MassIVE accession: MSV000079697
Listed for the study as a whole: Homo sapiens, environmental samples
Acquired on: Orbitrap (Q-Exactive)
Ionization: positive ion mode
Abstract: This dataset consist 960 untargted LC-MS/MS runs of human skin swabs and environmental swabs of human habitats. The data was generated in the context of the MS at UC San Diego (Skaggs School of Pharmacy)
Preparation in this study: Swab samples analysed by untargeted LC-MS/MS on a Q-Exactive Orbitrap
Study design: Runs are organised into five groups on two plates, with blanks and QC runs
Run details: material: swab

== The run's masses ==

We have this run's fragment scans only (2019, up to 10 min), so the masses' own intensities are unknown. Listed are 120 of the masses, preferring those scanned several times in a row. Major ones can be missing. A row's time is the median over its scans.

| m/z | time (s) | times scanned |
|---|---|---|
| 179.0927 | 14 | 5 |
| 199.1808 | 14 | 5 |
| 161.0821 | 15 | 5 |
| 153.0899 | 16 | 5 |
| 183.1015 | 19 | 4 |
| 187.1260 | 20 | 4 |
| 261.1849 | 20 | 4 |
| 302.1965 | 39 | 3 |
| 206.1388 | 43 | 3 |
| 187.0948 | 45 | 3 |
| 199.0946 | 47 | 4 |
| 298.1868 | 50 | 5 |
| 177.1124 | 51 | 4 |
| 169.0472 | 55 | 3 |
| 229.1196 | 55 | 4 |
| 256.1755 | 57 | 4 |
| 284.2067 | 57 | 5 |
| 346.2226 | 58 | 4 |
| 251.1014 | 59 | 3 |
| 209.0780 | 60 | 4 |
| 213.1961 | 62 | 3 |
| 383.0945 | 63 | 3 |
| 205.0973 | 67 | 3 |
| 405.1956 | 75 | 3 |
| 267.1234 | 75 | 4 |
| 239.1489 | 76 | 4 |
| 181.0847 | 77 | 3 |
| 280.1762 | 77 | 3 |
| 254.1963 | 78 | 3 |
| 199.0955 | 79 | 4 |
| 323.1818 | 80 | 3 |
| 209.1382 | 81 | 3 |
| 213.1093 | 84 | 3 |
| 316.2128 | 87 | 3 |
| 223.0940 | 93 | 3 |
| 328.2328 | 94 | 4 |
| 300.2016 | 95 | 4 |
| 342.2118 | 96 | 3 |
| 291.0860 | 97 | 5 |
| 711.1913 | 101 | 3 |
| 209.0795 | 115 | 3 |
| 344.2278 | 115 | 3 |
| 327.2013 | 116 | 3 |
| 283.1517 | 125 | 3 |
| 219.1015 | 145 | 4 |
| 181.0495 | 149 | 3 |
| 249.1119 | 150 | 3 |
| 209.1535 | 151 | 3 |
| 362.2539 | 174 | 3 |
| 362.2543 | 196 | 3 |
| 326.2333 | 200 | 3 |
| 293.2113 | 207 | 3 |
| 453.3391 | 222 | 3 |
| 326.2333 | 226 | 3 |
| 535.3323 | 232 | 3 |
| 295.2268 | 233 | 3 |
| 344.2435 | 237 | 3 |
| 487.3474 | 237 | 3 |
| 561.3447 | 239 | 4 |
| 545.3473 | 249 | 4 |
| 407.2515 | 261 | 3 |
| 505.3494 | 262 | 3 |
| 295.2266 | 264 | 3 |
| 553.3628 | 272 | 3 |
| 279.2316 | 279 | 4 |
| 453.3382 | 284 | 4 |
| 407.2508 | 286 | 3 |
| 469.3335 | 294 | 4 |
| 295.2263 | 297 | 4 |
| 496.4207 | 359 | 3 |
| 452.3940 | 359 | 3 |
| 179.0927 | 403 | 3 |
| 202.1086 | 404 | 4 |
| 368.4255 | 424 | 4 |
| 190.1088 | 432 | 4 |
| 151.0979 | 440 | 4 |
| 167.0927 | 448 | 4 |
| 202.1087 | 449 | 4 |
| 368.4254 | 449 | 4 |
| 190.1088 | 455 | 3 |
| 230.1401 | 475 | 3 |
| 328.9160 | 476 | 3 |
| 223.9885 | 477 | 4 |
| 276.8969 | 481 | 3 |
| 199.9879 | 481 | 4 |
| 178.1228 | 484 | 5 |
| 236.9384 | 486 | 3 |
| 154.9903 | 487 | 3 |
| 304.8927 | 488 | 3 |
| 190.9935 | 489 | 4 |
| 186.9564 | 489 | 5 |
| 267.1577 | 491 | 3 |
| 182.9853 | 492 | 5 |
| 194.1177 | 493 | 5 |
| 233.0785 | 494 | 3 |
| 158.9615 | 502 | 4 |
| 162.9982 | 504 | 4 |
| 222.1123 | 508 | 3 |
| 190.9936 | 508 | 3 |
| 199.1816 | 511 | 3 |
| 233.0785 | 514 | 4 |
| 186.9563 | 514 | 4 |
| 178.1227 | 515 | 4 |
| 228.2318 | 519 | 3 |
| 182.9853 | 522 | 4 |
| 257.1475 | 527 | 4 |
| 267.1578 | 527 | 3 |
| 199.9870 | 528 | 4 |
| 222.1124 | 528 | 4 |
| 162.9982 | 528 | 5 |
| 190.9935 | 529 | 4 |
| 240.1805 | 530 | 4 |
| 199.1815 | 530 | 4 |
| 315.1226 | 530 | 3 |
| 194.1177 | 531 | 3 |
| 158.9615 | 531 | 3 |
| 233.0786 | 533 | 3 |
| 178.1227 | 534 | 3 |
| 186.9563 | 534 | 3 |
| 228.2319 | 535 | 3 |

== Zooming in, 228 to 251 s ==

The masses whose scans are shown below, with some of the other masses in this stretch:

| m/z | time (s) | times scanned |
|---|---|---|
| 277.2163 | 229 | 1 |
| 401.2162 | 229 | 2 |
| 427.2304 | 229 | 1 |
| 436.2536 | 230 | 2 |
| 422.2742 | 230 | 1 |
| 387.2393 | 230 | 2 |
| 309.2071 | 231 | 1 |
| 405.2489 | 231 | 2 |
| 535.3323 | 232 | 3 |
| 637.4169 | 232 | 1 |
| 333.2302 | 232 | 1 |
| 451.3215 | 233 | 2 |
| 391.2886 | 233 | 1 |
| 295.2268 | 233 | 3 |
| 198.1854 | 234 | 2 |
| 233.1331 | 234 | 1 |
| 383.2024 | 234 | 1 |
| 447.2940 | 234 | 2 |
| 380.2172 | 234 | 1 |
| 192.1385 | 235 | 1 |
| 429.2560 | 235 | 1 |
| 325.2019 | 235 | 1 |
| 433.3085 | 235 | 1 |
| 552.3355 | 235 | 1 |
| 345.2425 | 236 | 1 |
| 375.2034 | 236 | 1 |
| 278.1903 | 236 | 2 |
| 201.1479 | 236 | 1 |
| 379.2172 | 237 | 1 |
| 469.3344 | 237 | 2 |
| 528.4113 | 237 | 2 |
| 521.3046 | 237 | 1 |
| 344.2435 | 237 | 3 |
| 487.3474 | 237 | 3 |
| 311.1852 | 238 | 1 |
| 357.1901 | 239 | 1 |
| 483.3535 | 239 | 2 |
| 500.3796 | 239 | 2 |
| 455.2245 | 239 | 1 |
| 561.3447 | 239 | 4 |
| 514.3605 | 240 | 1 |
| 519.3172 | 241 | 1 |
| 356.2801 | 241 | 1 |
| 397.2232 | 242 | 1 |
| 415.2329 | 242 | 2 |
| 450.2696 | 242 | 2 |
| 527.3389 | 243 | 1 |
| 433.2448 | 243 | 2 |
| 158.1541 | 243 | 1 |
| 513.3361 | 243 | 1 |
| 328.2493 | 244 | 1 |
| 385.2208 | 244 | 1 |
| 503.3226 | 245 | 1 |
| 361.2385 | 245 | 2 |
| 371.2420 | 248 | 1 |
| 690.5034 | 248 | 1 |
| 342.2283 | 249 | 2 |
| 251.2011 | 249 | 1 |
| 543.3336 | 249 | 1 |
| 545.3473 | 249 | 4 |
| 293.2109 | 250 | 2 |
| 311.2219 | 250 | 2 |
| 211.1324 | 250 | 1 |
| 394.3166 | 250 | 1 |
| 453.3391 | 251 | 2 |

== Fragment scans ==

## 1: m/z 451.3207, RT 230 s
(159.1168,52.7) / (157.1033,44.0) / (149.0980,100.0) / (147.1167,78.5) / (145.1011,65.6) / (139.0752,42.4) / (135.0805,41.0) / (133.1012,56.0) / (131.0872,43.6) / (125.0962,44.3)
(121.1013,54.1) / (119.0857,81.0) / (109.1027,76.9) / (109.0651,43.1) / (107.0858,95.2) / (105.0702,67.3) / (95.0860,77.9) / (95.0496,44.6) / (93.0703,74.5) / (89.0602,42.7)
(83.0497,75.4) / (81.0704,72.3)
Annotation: Ion formula C30H43O3+; adduct and structure open. This scan alone may not settle the call.
Peak assignments:
- 81.0704 C6H9+
- 83.0497 C5H7O+
- 93.0703 C7H9+
- 95.0496 C6H7O+
- 95.0860 C7H11+
- 105.0702 C8H9+
- 107.0858 C8H11+
- 109.0651 C7H9O+
- 119.0857 C9H11+
- 121.1013 C9H13+
- 125.0962 C8H13O+
- 135.0805 C9H11O+
- 139.0752 C8H11O2+
- 145.1011 C11H13+
- 147.1167 C11H15+
- 159.1168 C12H15+

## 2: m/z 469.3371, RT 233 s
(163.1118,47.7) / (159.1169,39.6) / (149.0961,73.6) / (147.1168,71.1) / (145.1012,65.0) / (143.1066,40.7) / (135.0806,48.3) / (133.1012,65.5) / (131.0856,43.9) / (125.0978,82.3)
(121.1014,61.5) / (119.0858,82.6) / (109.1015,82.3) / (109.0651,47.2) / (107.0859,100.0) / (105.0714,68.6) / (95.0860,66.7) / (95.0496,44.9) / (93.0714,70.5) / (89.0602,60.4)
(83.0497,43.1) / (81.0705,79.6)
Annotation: Tentative composition C24H45N4O5+. This spectrum alone may not be enough to confirm it.
Peak assignments:
- 81.0705 C6H9+
- 83.0497 C5H7O+
- 95.0496 C6H7O+
- 95.0860 C7H11+
- 107.0859 C8H11+
- 109.0651 C7H9O+
- 109.1015 C8H13+
- 119.0858 C9H11+
- 121.1014 C9H13+
- 131.0856 C10H11+
- 135.0806 C9H11O+
- 143.1066 C8H15O2+
- 145.1012 C11H13+
- 147.1168 C11H15+
- 149.0961 C10H13O+
- 159.1169 C12H15+
- 163.1118 C11H15O+

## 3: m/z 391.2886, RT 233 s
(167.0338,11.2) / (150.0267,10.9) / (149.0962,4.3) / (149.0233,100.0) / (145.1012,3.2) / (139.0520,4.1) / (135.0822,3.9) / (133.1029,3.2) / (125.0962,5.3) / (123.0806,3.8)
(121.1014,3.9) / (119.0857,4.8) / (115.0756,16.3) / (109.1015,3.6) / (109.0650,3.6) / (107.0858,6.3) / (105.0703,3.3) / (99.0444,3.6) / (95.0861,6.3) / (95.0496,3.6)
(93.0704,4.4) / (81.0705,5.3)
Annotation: Low-mass fragments fit 125.0962 C8H13O+, 115.0756 C6H11O2+, 107.0858 C8H11+, 95.0861 C7H11+, 81.0705 C6H9+. Formula: undetermined. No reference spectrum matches.

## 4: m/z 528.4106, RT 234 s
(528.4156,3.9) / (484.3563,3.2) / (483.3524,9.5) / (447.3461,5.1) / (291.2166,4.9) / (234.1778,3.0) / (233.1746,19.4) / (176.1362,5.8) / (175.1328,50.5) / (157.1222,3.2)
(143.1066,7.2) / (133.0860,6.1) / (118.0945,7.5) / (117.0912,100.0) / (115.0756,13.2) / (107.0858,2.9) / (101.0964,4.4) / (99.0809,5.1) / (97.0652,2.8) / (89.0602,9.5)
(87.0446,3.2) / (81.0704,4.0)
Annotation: Ion C26H58NO9+, likely [M+NH4]+ of C26H54O9; structure open. Class: Organooxygen compounds.
Chance of each structure for C26H54O9 [M+NH4]+:
- CCOCC(C)OCC(C)OCC(C)OCC(C)OCC(C)OCC(C)OCC(C)OCC(C)O, p=24%
- CCOC(C)COC(C)COC(C)COC(C)COC(C)COC(C)COC(C)COC(C)CO, p=15%
- none of these, p=61%
Peak assignments:
- 81.0704 C6H9+
- 89.0602 C4H9O2+
- 99.0809 C6H11O+
- 101.0964 C6H13O+
- 115.0756 C6H11O2+
- 117.0912 C6H13O2+
- 143.1066 C8H15O2+
- 175.1328 C9H19O3+
- 233.1746 C12H25O4+
- 483.3524 C24H51O9+ (loss of C2H7N)
- 528.4156 C26H58NO9+ (precursor)

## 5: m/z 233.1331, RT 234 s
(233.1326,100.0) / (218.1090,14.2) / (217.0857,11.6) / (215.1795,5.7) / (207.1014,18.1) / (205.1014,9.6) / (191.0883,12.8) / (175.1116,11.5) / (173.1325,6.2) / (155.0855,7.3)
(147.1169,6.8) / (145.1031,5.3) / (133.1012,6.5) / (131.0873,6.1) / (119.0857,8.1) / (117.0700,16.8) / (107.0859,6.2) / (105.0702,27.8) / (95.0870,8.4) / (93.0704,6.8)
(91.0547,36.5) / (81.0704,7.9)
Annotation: Ion formula C18H17+; adduct and structure open. This scan alone may not settle the call.
Peak assignments:
- 81.0704 C6H9+ (loss of C12H8)
- 91.0547 C7H7+ (loss of C11H10)
- 93.0704 C7H9+ (loss of C11H8)
- 105.0702 C8H9+ (loss of C10H8)
- 107.0859 C8H11+ (loss of C10H6)
- 117.0700 C9H9+ (loss of C9H8)
- 119.0857 C9H11+ (loss of C9H6)
- 155.0855 C12H11+ (loss of C6H6)
- 205.1014 C16H13+ (loss of C2H4)
- 218.1090 C17H14+•
- 233.1326 C18H17+ (precursor)

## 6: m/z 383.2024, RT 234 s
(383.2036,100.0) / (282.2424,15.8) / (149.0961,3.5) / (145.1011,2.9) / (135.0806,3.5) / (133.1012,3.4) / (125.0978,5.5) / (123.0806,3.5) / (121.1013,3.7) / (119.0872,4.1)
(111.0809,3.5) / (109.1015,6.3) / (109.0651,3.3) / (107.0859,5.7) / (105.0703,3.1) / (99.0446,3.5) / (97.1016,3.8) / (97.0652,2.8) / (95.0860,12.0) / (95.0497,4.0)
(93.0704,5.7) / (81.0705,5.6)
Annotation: Low-mass fragments fit 149.0961 C10H13O+, 145.1011 C11H13+, 135.0806 C9H11O+, 123.0806 C8H11O+, 121.1013 C9H13+, 111.0809 C7H11O+, 109.1015 C8H13+, 109.0651 C7H9O+, 107.0859 C8H11+, 105.0703 C8H9+, 99.0446 C5H7O2+, 97.1016 C7H13+, 97.0652 C6H9O+, 95.0860 C7H11+, 95.0497 C6H7O+, 93.0704 C7H9+, 81.0705 C6H9+. Formula: undetermined. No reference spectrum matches.

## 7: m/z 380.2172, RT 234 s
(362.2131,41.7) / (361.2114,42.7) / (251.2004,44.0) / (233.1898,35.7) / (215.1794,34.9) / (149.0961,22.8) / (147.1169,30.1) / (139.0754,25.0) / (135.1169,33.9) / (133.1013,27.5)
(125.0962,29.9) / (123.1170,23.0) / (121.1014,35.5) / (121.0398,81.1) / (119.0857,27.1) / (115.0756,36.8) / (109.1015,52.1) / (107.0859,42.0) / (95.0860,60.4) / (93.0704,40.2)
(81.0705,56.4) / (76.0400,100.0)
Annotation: Low-mass fragments fit 149.0961 C10H13O+, 147.1169 C11H15+, 135.1169 C10H15+, 125.0962 C8H13O+, 123.1170 C9H15+, 121.1014 C9H13+, 119.0857 C9H11+, 115.0756 C6H11O2+, 109.1015 C8H13+, 107.0859 C8H11+, 95.0860 C7H11+, 93.0704 C7H9+, 81.0705 C6H9+, 76.0400 C2H6NO2+. Candidate ion formulas, none certain: C19H30N3O5+ 0.23. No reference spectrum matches.

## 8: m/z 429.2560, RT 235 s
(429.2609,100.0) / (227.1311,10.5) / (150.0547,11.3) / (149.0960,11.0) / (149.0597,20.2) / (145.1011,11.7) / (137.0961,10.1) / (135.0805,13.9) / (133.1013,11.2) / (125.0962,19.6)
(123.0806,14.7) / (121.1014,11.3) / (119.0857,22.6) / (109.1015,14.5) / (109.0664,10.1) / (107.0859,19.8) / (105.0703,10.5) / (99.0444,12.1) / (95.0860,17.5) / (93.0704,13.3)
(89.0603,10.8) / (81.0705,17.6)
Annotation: Low-mass fragments fit 145.1011 C11H13+, 137.0961 C9H13O+, 135.0805 C9H11O+, 125.0962 C8H13O+, 123.0806 C8H11O+, 121.1014 C9H13+, 119.0857 C9H11+, 109.1015 C8H13+, 107.0859 C8H11+, 105.0703 C8H9+, 99.0444 C5H7O2+, 95.0860 C7H11+, 93.0704 C7H9+, 89.0603 C4H9O2+, 81.0705 C6H9+. Possible markers: 89.0603 (polyethylene glycol unit). Formula: undetermined. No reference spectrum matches.

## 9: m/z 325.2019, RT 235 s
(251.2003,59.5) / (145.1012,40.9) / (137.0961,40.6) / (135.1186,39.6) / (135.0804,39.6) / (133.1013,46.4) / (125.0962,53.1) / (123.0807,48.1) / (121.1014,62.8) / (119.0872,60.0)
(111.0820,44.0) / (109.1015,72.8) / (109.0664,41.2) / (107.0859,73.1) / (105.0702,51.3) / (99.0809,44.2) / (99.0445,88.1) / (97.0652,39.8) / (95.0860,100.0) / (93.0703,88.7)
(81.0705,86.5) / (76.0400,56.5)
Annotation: Ion C18H29O5+, likely [M+H]+ of C18H28O5; structure open.
Chance of each structure for C18H28O5 [M+H]+:
- Hymeglusin, CC(=CC(=O)O)C=C(C)CC(C)CCCCC1OC(=O)C1CO, p=9%
- CC12CC3OCCCC3OC1CC1OC3CCCOC3CC1O2, p=5%
- none of these, p=86%
Peak assignments:
- 81.0705 C6H9+
- 93.0703 C7H9+
- 95.0860 C7H11+
- 97.0652 C6H9O+
- 99.0445 C5H7O2+
- 99.0809 C6H11O+
- 105.0702 C8H9+
- 107.0859 C8H11+
- 109.1015 C8H13+
- 121.1014 C9H13+
- 123.0807 C8H11O+
- 125.0962 C8H13O+
- 135.0804 C9H11O+ (loss of C9H18O4)
- 137.0961 C9H13O+ (loss of C9H16O4)
- 145.1012 C11H13+ (loss of C7H16O5)
- 251.2003 C16H27O2+ (loss of C2H2O3)

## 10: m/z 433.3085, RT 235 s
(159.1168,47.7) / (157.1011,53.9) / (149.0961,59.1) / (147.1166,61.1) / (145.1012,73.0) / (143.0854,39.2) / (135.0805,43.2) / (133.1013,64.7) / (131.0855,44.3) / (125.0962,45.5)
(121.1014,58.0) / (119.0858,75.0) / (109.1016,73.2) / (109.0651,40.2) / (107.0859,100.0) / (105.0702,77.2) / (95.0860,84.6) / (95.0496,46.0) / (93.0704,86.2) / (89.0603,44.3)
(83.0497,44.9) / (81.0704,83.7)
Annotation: Tentative composition C30H41O2+.
Peak assignments:
- 81.0704 C6H9+
- 83.0497 C5H7O+
- 93.0704 C7H9+
- 95.0496 C6H7O+
- 95.0860 C7H11+
- 105.0702 C8H9+
- 107.0859 C8H11+
- 109.0651 C7H9O+
- 109.1016 C8H13+
- 119.0858 C9H11+
- 121.1014 C9H13+
- 125.0962 C8H13O+
- 131.0855 C10H11+
- 135.0805 C9H11O+
- 143.0854 C11H11+
- 145.1012 C11H13+
- 147.1166 C11H15+
- 149.0961 C10H13O+
- 157.1011 C12H13+
- 159.1168 C12H15+

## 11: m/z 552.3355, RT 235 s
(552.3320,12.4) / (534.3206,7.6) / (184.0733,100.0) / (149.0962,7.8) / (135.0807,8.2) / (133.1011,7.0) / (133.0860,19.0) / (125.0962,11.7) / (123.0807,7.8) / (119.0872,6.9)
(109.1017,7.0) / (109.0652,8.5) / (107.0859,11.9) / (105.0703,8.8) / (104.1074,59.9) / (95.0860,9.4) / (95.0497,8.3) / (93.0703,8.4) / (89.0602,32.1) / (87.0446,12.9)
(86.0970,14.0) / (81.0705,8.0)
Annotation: Low-mass fragments fit 149.0962 C10H13O+, 135.0807 C9H11O+, 125.0962 C8H13O+, 123.0807 C8H11O+, 109.1017 C8H13+, 109.0652 C7H9O+, 107.0859 C8H11+, 105.0703 C8H9+, 104.1074 C5H14NO+, 95.0860 C7H11+, 95.0497 C6H7O+, 93.0703 C7H9+, 89.0602 C4H9O2+, 87.0446 C4H7O2+, 86.0970 C5H12N+, 81.0705 C6H9+. Possible markers: 104.1074 (choline), 89.0602 (polyethylene glycol unit). Candidate ion formulas, none certain: C30H50NO6S+ 0.27. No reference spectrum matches.

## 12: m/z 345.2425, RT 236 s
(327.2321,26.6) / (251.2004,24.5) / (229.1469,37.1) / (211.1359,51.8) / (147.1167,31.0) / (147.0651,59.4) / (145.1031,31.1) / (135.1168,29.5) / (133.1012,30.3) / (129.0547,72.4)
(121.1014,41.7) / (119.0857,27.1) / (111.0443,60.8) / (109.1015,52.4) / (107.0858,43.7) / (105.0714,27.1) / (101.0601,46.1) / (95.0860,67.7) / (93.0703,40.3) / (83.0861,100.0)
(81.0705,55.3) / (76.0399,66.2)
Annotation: Ion formula C22H33O3+; adduct and structure open.
Peak assignments:
- 81.0705 C6H9+
- 83.0861 C6H11+
- 93.0703 C7H9+
- 95.0860 C7H11+
- 101.0601 C5H9O2+
- 107.0858 C8H11+
- 109.1015 C8H13+
- 111.0443 C6H7O2+
- 119.0857 C9H11+
- 121.1014 C9H13+
- 129.0547 C6H9O3+
- 135.1168 C10H15+
- 147.1167 C11H15+ (loss of C11H18O3)
- 251.2004 C16H27O2+ (loss of C6H6O)
- 327.2321 C22H31O2+ (loss of H2O)

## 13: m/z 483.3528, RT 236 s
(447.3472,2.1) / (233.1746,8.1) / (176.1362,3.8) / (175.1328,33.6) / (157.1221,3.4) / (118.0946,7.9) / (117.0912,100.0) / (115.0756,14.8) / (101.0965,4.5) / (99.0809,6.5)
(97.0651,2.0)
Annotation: Tentatively PPG (8), CC(O)COC(C)COC(C)COC(C)COC(C)COC(C)COC(C)COC(C)CO (C24H50O9, [M+H]+).
Chance of each structure for C24H50O9 [M+H]+:
- PPG (8), CC(O)COC(C)COC(C)COC(C)COC(C)COC(C)COC(C)COC(C)CO, p=63%
- CC(O)COC(C)COC(C)COC(C)COCC(C)OCC(C)OCC(C)OCC(C)O, p=6%
- OCCCOCCCOCCCOCCCOCCCOCCCOCCCOCCCO, p=6%
- none of these, p=25%
Peak assignments:
- 99.0809 C6H11O+
- 101.0965 C6H13O+
- 115.0756 C6H11O2+
- 117.0912 C6H13O2+
- 175.1328 C9H19O3+
- 233.1746 C12H25O4+

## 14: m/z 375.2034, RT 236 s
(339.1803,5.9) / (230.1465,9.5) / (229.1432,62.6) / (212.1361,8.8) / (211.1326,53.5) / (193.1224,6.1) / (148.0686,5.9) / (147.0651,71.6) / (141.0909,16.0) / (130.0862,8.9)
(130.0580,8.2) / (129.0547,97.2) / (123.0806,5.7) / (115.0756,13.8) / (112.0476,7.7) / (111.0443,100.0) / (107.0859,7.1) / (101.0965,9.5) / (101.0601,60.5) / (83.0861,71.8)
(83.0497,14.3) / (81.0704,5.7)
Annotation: Ion C18H31O8+, likely [M+H]+ of C18H30O8; structure open.
Chance of each structure for C18H30O8 [M+H]+:
- 6-[6-(5-carboxypentanoyloxy)hexoxy]-6-oxohexanoic acid, O=C(O)CCCCC(=O)OCCCCCCOC(=O)CCCCC(=O)O, p=10%
- none of these, p=90%
Peak assignments:
- 81.0704 C6H9+
- 83.0497 C5H7O+
- 83.0861 C6H11+
- 101.0601 C5H9O2+
- 101.0965 C6H13O+
- 107.0859 C8H11+
- 111.0443 C6H7O2+
- 115.0756 C6H11O2+
- 123.0806 C8H11O+
- 129.0547 C6H9O3+
- 141.0909 C8H13O2+
- 147.0651 C6H11O4+
- 193.1224 C12H17O2+ (loss of C6H14O6)
- 211.1326 C12H19O3+ (loss of C6H12O5)
- 229.1432 C12H21O4+ (loss of C6H10O4)
- 339.1803 C18H27O6+ (loss of 2 H2O)

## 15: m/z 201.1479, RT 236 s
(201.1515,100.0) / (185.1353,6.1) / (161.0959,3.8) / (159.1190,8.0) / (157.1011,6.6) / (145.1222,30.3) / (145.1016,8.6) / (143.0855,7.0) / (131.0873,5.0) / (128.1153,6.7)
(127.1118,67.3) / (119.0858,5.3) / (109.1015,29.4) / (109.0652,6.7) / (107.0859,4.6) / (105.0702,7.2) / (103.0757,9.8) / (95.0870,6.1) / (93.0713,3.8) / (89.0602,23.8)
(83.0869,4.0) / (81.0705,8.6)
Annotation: Low-mass fragments fit 127.1118 C8H15O+, 109.1015 C8H13+, 103.0757 C5H11O2+, 89.0602 C4H9O2+, 81.0705 C6H9+. Possible markers: 89.0602 (polyethylene glycol unit). Candidate ion formulas, none certain: C11H21O3+ 0.28. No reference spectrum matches.

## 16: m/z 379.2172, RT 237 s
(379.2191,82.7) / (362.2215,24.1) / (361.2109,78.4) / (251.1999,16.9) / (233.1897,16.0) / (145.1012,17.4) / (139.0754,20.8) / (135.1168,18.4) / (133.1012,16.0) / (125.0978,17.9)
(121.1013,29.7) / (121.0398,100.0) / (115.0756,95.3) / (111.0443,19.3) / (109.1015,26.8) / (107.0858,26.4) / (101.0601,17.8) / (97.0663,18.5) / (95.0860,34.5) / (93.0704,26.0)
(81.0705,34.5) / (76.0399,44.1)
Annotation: Low-mass fragments fit 145.1012 C11H13+, 135.1168 C10H15+, 121.1013 C9H13+, 115.0756 C6H11O2+, 111.0443 C6H7O2+, 109.1015 C8H13+, 107.0858 C8H11+, 101.0601 C5H9O2+, 95.0860 C7H11+, 93.0704 C7H9+, 81.0705 C6H9+, 76.0399 C2H6NO2+. Formula: undetermined. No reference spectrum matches.

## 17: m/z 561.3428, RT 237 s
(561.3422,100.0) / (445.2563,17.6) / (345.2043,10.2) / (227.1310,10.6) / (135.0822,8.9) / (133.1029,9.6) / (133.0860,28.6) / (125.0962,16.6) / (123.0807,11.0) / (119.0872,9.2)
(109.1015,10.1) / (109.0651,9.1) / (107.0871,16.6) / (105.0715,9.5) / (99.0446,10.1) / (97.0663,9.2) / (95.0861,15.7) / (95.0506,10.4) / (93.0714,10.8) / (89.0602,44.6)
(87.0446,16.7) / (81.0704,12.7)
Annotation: Tentative composition C32H49O8+. Another ion of the same compound would help confirm this.
Peak assignments:
- 81.0704 C6H9+
- 87.0446 C4H7O2+
- 95.0861 C7H11+
- 99.0446 C5H7O2+
- 109.0651 C7H9O+
- 109.1015 C8H13+
- 123.0807 C8H11O+
- 125.0962 C8H13O+
- 561.3422 C32H49O8+ (precursor)

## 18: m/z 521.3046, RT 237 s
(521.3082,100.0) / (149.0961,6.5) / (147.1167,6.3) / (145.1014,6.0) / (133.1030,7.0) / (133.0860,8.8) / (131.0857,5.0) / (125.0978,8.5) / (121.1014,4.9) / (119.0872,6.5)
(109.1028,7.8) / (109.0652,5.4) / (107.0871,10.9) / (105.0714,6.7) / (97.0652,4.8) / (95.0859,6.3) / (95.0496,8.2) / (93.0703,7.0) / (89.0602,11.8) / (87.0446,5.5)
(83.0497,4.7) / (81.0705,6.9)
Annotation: Low-mass fragments fit 149.0961 C10H13O+, 147.1167 C11H15+, 145.1014 C11H13+, 131.0857 C10H11+, 121.1014 C9H13+, 109.0652 C7H9O+, 97.0652 C6H9O+, 95.0859 C7H11+, 95.0496 C6H7O+, 93.0703 C7H9+, 89.0602 C4H9O2+, 87.0446 C4H7O2+, 83.0497 C5H7O+, 81.0705 C6H9+. Possible markers: 89.0602 (polyethylene glycol unit). Formula: undetermined. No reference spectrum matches.

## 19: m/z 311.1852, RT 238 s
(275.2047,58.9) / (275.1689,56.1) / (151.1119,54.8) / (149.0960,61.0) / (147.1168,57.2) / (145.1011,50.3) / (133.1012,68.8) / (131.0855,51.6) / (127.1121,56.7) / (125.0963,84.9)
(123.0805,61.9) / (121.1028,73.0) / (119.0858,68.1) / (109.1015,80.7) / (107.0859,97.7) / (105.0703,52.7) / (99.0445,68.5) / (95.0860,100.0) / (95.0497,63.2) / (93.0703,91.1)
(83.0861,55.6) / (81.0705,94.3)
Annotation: Ion formula C17H27O5+; adduct and structure open. Another ion of the same compound would help confirm this.
Peak assignments:
- 81.0705 C6H9+
- 83.0861 C6H11+
- 93.0703 C7H9+
- 95.0497 C6H7O+
- 95.0860 C7H11+
- 99.0445 C5H7O2+
- 105.0703 C8H9+
- 107.0859 C8H11+
- 109.1015 C8H13+
- 119.0858 C9H11+ (loss of C8H16O5)
- 123.0805 C8H11O+ (loss of C9H16O4)
- 125.0963 C8H13O+ (loss of C9H14O4)
- 127.1121 C8H15O+ (loss of C9H12O4)
- 131.0855 C10H11+ (loss of C7H16O5)
- 145.1011 C11H13+ (loss of C6H14O5)
- 147.1168 C11H15+ (loss of C6H12O5)
- 149.0960 C10H13O+ (loss of C7H14O4)
- 151.1119 C10H15O+ (loss of C7H12O4)

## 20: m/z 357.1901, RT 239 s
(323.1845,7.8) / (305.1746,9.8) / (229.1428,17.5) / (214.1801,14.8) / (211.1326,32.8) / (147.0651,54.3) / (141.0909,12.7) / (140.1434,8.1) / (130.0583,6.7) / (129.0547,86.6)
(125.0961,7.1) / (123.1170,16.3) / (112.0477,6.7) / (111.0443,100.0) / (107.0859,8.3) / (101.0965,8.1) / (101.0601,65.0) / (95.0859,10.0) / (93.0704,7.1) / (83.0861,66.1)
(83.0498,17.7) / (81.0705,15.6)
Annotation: Ion formula C18H29O7+; adduct and structure open.
Peak assignments:
- 81.0705 C6H9+
- 83.0498 C5H7O+
- 83.0861 C6H11+
- 93.0704 C7H9+
- 95.0859 C7H11+
- 101.0601 C5H9O2+
- 101.0965 C6H13O+
- 107.0859 C8H11+
- 111.0443 C6H7O2+
- 123.1170 C9H15+
- 125.0961 C8H13O+
- 129.0547 C6H9O3+
- 141.0909 C8H13O2+
- 147.0651 C6H11O4+
- 211.1326 C12H19O3+ (loss of C6H10O4)

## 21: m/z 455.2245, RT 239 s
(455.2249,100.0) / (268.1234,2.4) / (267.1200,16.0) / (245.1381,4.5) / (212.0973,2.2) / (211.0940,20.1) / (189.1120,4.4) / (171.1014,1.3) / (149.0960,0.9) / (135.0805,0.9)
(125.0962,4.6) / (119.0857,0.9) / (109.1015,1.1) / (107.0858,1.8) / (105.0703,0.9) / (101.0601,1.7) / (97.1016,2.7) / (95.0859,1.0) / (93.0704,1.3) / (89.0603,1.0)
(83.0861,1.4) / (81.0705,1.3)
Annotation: Tentative composition C21H36NaO9+.
Peak assignments:
- 81.0705 C6H9+
- 83.0861 C6H11+
- 89.0603 C4H9O2+
- 93.0704 C7H9+
- 95.0859 C7H11+
- 97.1016 C7H13+
- 101.0601 C5H9O2+
- 105.0703 C8H9+
- 107.0858 C8H11+
- 109.1015 C8H13+
- 119.0857 C9H11+
- 125.0962 C8H13O+
- 135.0805 C9H11O+
- 149.0960 C10H13O+
- 171.1014 C9H15O3+
- 189.1120 C9H17O4+
- 211.0940 C9H16NaO4+
- 245.1381 C12H21O5+
- 267.1200 C12H20NaO5+ (loss of C9H16O4)
- 455.2249 C21H36NaO9+ (precursor)

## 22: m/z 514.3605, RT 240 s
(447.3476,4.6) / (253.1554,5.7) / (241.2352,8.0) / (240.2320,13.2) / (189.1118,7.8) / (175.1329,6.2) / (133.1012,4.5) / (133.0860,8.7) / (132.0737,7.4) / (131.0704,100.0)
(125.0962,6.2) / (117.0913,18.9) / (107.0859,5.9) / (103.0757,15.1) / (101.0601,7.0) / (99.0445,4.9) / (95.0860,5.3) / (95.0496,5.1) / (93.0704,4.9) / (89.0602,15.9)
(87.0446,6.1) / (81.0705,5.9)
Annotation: Ion C24H52NO10+, likely [M+NH4]+ of C24H48O10; structure open.
Peak assignments:
- 81.0705 C6H9+
- 87.0446 C4H7O2+
- 89.0602 C4H9O2+
- 93.0704 C7H9+
- 95.0496 C6H7O+
- 95.0860 C7H11+
- 99.0445 C5H7O2+
- 101.0601 C5H9O2+
- 103.0757 C5H11O2+
- 107.0859 C8H11+
- 117.0913 C6H13O2+
- 125.0962 C8H13O+
- 131.0704 C6H11O3+
- 175.1329 C9H19O3+
- 189.1118 C9H17O4+
- 240.2320 C15H30NO+

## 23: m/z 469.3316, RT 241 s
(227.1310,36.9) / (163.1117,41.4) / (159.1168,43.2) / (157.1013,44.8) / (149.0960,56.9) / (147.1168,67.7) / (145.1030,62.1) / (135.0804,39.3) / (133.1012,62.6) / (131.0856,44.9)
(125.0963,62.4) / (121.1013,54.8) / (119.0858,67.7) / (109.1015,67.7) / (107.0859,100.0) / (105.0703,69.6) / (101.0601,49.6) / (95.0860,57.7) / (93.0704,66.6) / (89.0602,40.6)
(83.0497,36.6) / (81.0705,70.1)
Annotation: Tentative composition C30H45O4+. Another ion of the same compound would help confirm this.
Peak assignments:
- 81.0705 C6H9+
- 83.0497 C5H7O+
- 93.0704 C7H9+
- 95.0860 C7H11+
- 101.0601 C5H9O2+
- 105.0703 C8H9+
- 107.0859 C8H11+
- 109.1015 C8H13+
- 119.0858 C9H11+
- 121.1013 C9H13+
- 125.0963 C8H13O+
- 131.0856 C10H11+
- 135.0804 C9H11O+
- 147.1168 C11H15+
- 149.0960 C10H13O+
- 157.1013 C12H13+
- 159.1168 C12H15+
- 163.1117 C11H15O+

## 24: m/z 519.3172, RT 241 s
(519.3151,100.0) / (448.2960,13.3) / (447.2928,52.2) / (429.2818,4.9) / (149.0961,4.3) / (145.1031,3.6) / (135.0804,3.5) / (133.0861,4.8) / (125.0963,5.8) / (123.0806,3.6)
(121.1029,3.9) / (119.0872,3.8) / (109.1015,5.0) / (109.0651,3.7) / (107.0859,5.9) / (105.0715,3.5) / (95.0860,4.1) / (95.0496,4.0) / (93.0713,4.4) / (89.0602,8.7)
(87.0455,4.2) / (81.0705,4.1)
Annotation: Appears at about the same time as scan 22, and together they fit one molecule, C24H48O10, as [M+NH4]+ there and [M+Na]+ here. Going by this scan only: Low-mass fragments fit 149.0961 C10H13O+, 135.0804 C9H11O+, 125.0963 C8H13O+, 123.0806 C8H11O+, 109.1015 C8H13+, 109.0651 C7H9O+, 107.0859 C8H11+, 95.0860 C7H11+, 95.0496 C6H7O+, 89.0602 C4H9O2+, 81.0705 C6H9+. Possible markers: 89.0602 (polyethylene glycol unit). Formula: undetermined. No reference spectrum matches.

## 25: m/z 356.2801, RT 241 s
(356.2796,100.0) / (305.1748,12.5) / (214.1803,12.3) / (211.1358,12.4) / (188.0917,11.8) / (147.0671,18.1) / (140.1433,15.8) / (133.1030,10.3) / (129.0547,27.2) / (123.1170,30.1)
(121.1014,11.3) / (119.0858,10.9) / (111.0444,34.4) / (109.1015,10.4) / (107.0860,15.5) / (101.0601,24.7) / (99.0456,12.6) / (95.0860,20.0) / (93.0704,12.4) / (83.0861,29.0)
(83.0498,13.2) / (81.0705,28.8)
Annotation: Tentative composition C20H38NO4+. This scan alone may not settle the call.
Peak assignments:
- 81.0705 C6H9+
- 83.0498 C5H7O+
- 83.0861 C6H11+
- 93.0704 C7H9+
- 95.0860 C7H11+
- 101.0601 C5H9O2+
- 107.0860 C8H11+
- 109.1015 C8H13+
- 111.0444 C6H7O2+
- 119.0858 C9H11+
- 121.1014 C9H13+
- 123.1170 C9H15+
- 129.0547 C6H9O3+
- 188.0917 C8H14NO4+ (loss of C12H24)
- 214.1803 C12H24NO2+ (loss of C8H14O2)
- 356.2796 C20H38NO4+ (precursor)

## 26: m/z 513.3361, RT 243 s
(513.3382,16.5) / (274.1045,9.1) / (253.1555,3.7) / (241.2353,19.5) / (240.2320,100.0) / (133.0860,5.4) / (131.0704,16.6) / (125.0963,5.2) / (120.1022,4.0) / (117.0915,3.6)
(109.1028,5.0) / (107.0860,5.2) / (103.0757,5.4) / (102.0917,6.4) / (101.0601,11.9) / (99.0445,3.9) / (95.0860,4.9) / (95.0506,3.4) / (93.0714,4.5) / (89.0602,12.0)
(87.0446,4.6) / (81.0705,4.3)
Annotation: Low-mass fragments fit 131.0704 C6H11O3+, 125.0963 C8H13O+, 107.0860 C8H11+, 103.0757 C5H11O2+, 102.0917 C5H12NO+, 101.0601 C5H9O2+, 89.0602 C4H9O2+. Formula: undetermined. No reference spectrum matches.

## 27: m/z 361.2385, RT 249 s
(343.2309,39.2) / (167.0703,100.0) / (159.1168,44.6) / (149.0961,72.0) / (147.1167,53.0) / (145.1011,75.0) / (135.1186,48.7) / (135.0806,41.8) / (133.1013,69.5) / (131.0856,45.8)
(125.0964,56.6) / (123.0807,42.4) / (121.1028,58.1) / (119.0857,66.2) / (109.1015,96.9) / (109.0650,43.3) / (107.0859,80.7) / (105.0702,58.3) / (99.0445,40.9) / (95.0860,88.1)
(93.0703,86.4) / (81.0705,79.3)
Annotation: Ion formula C22H33O4+; adduct and structure open.
Peak assignments:
- 81.0705 C6H9+
- 93.0703 C7H9+
- 95.0860 C7H11+
- 99.0445 C5H7O2+
- 105.0702 C8H9+
- 107.0859 C8H11+
- 109.0650 C7H9O+
- 109.1015 C8H13+
- 119.0857 C9H11+
- 123.0807 C8H11O+
- 125.0964 C8H13O+
- 131.0856 C10H11+
- 135.0806 C9H11O+
- 145.1011 C11H13+
- 147.1167 C11H15+
- 149.0961 C10H13O+
- 159.1168 C12H15+
- 167.0703 C9H11O3+ (loss of C13H22O)

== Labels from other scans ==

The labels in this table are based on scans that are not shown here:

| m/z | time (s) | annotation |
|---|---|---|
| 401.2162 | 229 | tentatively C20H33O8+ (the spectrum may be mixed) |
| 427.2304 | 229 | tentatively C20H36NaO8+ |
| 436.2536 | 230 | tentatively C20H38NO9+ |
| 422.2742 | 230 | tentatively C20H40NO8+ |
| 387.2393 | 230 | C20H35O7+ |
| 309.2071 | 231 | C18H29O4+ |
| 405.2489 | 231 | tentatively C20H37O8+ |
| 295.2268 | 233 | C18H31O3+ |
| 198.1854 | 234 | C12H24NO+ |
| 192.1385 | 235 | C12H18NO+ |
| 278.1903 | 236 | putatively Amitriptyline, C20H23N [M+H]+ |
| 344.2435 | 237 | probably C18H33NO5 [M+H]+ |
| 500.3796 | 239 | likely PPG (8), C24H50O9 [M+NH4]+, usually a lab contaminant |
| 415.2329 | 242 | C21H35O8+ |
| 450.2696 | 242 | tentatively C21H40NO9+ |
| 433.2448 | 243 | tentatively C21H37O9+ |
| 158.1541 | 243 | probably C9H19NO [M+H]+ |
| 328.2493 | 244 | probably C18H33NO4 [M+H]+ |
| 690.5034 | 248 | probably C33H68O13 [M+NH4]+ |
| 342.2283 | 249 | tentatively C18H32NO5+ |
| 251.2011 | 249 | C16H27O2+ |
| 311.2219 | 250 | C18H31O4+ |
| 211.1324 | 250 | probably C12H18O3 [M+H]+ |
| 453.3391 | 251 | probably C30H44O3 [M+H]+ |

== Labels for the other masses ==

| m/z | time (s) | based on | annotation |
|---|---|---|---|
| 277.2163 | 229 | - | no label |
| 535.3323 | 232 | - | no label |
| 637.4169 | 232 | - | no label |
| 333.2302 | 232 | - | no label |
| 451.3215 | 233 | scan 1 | probably C30H43O3+ |
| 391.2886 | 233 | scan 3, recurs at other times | no label (perhaps background, or a peak's tail) |
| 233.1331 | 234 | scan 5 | probably C18H17+ |
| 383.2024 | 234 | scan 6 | no label |
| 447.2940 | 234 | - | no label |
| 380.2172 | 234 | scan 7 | no label |
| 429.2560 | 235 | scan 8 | no label |
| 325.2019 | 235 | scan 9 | probably C18H28O5 [M+H]+ |
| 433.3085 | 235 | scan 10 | tentatively C30H41O2+ |
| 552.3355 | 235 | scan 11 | no label |
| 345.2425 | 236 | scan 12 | C22H33O3+ |
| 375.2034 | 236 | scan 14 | probably C18H30O8 [M+H]+ |
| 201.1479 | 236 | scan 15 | no label |
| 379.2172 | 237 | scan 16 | no label |
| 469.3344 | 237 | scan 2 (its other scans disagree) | tentatively C24H45N4O5+ |
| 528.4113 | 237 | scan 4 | probably C26H54O9 [M+NH4]+ |
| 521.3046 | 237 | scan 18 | no label |
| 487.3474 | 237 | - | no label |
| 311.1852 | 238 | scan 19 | probably C17H27O5+ |
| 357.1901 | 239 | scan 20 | C18H29O7+ |
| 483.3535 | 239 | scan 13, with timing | probably [M+H]+ of the molecule that gives 500.3796 (likely PPG (8)), usually a lab contaminant |
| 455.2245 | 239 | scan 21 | tentatively C21H36NaO9+ |
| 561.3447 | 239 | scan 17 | tentatively C32H49O8+ |
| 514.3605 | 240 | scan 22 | probably C24H48O10 [M+NH4]+ |
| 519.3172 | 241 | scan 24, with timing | probably [M+Na]+ of the molecule that gives 514.3605 (C24H48O10) |
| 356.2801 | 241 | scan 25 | tentatively C20H38NO4+ |
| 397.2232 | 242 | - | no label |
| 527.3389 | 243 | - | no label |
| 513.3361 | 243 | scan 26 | no label |
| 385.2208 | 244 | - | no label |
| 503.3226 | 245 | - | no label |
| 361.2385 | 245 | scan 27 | C22H33O4+ |
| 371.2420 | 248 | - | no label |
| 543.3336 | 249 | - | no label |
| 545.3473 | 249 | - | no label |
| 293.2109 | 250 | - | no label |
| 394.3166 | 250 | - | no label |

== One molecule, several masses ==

- At 239 s, 2 masses probably come from one molecule, likely PPG (8) (C24H50O9), usually a lab contaminant: 500.3796 [M+NH4]+ and 483.3535 [M+H]+.
- At 240 s, 2 masses probably come from one molecule, C24H48O10: 514.3605 [M+NH4]+ and 519.3172 [M+Na]+.